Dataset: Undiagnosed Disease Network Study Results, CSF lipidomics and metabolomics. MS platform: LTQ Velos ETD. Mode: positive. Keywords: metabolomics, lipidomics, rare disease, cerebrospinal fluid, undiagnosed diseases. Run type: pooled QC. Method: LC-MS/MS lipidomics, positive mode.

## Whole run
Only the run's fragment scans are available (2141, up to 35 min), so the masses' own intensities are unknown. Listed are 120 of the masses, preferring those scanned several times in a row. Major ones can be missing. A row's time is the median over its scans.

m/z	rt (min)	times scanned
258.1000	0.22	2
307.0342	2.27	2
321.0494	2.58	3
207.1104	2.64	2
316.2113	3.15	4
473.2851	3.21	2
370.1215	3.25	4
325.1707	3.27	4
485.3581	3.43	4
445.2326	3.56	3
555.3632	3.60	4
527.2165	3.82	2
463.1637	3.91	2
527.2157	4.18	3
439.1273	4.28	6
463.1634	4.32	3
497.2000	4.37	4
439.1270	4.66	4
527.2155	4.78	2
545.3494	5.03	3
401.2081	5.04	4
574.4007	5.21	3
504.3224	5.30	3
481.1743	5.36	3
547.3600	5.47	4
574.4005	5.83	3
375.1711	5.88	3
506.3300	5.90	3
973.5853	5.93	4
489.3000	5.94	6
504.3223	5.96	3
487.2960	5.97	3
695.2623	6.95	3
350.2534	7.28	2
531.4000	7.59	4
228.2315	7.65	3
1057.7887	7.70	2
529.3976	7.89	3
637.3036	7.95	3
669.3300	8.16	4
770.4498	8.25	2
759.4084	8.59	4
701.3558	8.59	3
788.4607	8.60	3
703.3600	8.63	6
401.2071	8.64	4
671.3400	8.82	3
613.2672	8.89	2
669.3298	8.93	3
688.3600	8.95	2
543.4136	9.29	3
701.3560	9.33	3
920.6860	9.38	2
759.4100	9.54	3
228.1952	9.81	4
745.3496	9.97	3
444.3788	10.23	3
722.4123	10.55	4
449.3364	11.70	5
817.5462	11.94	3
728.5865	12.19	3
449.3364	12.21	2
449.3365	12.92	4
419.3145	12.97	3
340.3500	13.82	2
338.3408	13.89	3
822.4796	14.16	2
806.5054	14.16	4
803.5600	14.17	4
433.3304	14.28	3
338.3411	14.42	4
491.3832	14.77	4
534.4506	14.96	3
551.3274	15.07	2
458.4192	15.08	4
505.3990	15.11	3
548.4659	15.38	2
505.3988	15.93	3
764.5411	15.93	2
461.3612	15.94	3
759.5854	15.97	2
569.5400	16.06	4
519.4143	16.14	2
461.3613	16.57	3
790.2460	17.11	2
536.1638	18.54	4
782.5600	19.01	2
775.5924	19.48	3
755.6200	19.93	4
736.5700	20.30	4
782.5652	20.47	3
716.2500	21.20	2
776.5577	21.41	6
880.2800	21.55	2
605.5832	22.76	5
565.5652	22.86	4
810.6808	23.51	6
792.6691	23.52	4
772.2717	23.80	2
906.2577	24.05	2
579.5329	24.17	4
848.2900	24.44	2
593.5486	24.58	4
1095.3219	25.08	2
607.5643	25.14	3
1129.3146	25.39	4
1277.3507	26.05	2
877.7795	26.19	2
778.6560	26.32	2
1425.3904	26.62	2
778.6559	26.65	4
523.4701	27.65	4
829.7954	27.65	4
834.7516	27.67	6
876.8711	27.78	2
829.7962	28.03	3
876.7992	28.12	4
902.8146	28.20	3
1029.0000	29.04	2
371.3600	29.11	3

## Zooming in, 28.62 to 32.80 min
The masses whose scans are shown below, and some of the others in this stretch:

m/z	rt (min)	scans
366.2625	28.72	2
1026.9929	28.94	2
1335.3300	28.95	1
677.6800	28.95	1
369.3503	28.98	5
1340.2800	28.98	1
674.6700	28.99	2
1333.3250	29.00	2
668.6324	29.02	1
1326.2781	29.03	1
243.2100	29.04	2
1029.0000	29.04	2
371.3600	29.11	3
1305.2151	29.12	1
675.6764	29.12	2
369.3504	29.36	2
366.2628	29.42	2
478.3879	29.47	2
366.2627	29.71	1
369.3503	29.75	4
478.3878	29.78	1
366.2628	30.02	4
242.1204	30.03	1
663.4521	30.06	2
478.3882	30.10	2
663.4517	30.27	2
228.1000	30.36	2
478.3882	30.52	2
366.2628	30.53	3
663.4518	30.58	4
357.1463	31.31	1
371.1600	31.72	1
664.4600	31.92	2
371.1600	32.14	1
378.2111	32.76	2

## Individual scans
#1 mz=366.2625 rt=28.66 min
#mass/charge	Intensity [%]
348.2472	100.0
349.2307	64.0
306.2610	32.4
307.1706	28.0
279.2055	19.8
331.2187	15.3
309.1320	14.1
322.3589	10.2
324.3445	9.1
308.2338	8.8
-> Tentative composition C21H36NO4+.

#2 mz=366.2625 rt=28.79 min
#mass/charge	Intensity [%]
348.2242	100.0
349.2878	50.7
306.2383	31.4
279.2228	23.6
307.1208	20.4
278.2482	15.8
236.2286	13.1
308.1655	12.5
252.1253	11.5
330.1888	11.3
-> Tentative composition C21H36NO4+. Much of the strong signal is not assigned to this ion.

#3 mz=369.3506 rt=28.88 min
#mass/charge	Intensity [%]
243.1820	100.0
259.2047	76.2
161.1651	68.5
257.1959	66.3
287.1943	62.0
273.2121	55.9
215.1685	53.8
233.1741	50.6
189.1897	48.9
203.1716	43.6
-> The ion is C27H45+. A better scan would help confirm this. Much of the strong signal is not assigned to this ion.

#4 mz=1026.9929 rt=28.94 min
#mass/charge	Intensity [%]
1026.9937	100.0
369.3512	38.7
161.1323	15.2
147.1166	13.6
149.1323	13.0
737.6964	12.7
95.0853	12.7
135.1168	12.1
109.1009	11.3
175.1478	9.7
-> Low-mass fragments fit 161.1323 C12H17+, 149.1323 C11H17+, 147.1166 C11H15+, 135.1168 C10H15+, 109.1009 C8H13+, 95.0853 C7H11+. No confident formula. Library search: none.

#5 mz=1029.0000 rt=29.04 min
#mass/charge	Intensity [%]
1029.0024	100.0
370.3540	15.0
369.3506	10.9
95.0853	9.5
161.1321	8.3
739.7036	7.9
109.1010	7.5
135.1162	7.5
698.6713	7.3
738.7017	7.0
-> Low-mass fragments fit 161.1321 C12H17+, 135.1162 C10H15+, 109.1010 C8H13+, 95.0853 C7H11+. No confident formula. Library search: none.

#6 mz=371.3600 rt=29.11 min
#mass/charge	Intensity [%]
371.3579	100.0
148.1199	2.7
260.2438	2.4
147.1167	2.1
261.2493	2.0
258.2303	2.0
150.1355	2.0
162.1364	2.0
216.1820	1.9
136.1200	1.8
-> Low-mass fragments fit 147.1167 C11H15+. No confident formula. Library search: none.

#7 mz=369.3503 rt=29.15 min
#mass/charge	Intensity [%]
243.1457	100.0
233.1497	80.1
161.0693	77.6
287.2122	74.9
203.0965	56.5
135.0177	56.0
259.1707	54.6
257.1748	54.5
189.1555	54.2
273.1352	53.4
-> The ion is C27H45+. A better scan would help confirm this. Much of the strong signal is not assigned to this ion.

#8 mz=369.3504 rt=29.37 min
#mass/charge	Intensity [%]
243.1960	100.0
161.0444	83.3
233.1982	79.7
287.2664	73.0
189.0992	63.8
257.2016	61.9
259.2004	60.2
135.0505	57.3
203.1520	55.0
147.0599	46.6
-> The ion is C27H45+. A better scan would help confirm this. Much of the strong signal is not assigned to this ion.

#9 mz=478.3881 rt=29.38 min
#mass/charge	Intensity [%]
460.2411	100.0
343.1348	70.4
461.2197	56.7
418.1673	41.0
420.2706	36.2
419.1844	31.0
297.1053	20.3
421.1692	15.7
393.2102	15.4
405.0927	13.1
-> Tentative composition C29H52NO4+. Much of the strong signal is not assigned to this ion.

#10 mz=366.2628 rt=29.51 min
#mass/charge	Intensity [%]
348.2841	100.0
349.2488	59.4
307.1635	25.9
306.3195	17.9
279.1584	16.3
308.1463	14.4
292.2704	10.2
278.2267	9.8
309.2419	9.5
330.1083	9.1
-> Tentative composition C21H36NO4+. Much of the strong signal is not assigned to this ion.

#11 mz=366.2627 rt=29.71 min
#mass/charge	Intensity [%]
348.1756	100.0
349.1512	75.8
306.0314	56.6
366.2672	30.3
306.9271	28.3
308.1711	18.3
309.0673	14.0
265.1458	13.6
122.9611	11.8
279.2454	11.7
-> Tentative composition C21H36NO4+. A better scan would help confirm this. Much of the strong signal is not assigned to this ion.

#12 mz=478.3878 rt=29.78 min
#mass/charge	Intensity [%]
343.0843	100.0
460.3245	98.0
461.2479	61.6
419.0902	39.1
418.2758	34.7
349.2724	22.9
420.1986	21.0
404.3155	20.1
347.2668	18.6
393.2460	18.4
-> Tentative composition C29H52NO4+. A better scan would help confirm this. Much of the strong signal is not assigned to this ion.

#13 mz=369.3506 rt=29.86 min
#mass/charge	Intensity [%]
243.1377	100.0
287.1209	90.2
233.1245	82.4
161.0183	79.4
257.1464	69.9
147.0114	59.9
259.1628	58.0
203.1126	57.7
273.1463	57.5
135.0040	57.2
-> The ion is C27H45+. A better scan would help confirm this. Much of the strong signal is not assigned to this ion.

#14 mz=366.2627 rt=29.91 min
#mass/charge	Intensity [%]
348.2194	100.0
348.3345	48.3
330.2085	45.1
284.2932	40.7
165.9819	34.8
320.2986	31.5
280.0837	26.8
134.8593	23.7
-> Tentative composition C21H36NO4+.

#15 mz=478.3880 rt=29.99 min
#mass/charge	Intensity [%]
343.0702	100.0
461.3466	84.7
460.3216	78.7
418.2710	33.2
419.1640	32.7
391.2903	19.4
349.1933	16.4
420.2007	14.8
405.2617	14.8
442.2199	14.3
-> Tentative composition C29H52NO4+. Much of the strong signal is not assigned to this ion.

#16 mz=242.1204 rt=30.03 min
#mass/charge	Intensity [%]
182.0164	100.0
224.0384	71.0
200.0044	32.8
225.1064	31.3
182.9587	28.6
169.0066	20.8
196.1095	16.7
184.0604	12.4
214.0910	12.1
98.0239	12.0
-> Low-mass fragments fit 98.0239 C4H4NO2+. No confident formula. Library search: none.

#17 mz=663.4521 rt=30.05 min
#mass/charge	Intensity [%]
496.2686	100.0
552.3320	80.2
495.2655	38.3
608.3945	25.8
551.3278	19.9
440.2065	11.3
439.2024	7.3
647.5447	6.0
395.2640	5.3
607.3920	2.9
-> The ion is C42H64O4P+.

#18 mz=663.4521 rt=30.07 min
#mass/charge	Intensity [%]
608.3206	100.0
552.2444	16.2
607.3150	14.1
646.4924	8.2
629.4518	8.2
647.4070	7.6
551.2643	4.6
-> The ion is C42H64O4P+. A better scan would help confirm this. Much of the strong signal is not assigned to this ion.

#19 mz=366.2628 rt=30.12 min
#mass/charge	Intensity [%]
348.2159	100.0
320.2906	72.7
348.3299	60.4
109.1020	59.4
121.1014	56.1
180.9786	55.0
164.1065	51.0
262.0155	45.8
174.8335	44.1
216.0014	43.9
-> Tentative composition C21H36NO4+.

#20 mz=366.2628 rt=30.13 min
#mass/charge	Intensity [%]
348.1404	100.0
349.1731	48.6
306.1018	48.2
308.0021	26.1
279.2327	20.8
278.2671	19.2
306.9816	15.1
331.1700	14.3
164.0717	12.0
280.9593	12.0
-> Tentative composition C21H36NO4+. Much of the strong signal is not assigned to this ion.

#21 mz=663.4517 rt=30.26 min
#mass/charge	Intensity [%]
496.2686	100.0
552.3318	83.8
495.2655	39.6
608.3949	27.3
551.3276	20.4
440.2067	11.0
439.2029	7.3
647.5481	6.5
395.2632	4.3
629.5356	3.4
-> The ion is C42H64O4P+.

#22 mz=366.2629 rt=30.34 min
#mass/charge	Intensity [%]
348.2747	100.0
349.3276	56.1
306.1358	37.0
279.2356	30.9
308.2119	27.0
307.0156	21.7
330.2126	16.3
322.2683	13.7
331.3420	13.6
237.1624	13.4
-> Tentative composition C21H36NO4+. A better scan would help confirm this. Much of the strong signal is not assigned to this ion.

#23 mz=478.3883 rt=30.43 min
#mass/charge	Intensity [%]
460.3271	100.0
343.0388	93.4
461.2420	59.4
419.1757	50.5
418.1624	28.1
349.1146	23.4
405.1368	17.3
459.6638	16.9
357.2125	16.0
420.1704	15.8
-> Tentative composition C29H52NO4+. Much of the strong signal is not assigned to this ion.

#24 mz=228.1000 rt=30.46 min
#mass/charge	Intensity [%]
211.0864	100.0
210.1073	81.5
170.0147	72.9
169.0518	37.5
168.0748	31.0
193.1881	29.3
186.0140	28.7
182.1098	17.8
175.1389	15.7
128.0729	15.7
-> No confident formula. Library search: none.

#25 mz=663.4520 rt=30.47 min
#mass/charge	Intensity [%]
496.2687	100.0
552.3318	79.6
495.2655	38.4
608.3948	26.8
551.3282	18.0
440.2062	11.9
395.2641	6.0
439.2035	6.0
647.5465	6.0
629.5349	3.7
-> The ion is C42H64O4P+.

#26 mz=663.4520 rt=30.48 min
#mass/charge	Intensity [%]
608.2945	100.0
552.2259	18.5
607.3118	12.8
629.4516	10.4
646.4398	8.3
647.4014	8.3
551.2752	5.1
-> The ion is C42H64O4P+. A better scan would help confirm this. Much of the strong signal is not assigned to this ion.

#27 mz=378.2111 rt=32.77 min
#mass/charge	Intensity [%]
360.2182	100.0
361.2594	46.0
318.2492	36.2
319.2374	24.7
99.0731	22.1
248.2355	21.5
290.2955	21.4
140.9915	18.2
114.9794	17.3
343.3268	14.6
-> No confident formula. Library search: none.

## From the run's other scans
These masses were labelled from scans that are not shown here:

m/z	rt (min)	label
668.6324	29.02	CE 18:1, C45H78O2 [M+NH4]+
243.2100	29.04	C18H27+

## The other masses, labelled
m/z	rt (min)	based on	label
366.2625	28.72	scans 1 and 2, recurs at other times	tentatively C21H36NO4+ (perhaps background, or a peak's tail)
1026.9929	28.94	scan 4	unknown
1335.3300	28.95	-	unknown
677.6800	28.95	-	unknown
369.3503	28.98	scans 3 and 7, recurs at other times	probably C27H45+ (the spectrum may be mixed) (perhaps background, or a peak's tail)
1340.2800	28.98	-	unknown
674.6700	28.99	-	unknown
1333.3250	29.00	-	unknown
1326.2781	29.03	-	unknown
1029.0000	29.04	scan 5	unknown
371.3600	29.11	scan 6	unknown
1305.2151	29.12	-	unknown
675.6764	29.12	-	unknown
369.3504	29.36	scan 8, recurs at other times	probably C27H45+ (the spectrum may be mixed) (perhaps background, or a peak's tail)
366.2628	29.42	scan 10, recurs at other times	tentatively C21H36NO4+ (the spectrum may be mixed) (perhaps background, or a peak's tail)
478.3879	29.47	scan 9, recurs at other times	tentatively C29H52NO4+ (the spectrum may be mixed) (perhaps background, or a peak's tail)
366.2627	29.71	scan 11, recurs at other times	tentatively C21H36NO4+ (the spectrum may be mixed) (perhaps background, or a peak's tail)
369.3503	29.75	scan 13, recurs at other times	probably C27H45+ (the spectrum may be mixed) (perhaps background, or a peak's tail)
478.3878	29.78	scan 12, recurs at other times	tentatively C29H52NO4+ (the spectrum may be mixed) (perhaps background, or a peak's tail)
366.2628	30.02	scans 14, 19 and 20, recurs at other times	tentatively C21H36NO4+ (perhaps background, or a peak's tail)
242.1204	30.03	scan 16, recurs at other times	unknown (perhaps background, or a peak's tail)
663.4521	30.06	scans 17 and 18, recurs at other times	probably C42H64O4P+ (perhaps background, or a peak's tail)
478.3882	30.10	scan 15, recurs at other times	tentatively C29H52NO4+ (the spectrum may be mixed) (perhaps background, or a peak's tail)
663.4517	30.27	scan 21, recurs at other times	probably C42H64O4P+ (perhaps background, or a peak's tail)
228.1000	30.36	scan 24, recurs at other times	unknown (perhaps background, or a peak's tail)
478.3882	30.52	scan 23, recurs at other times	tentatively C29H52NO4+ (the spectrum may be mixed) (perhaps background, or a peak's tail)
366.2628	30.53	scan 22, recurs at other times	tentatively C21H36NO4+ (the spectrum may be mixed) (perhaps background, or a peak's tail)
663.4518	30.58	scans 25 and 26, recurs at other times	probably C42H64O4P+ (perhaps background, or a peak's tail)
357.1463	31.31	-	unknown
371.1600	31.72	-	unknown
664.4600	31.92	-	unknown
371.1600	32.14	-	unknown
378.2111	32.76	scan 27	unknown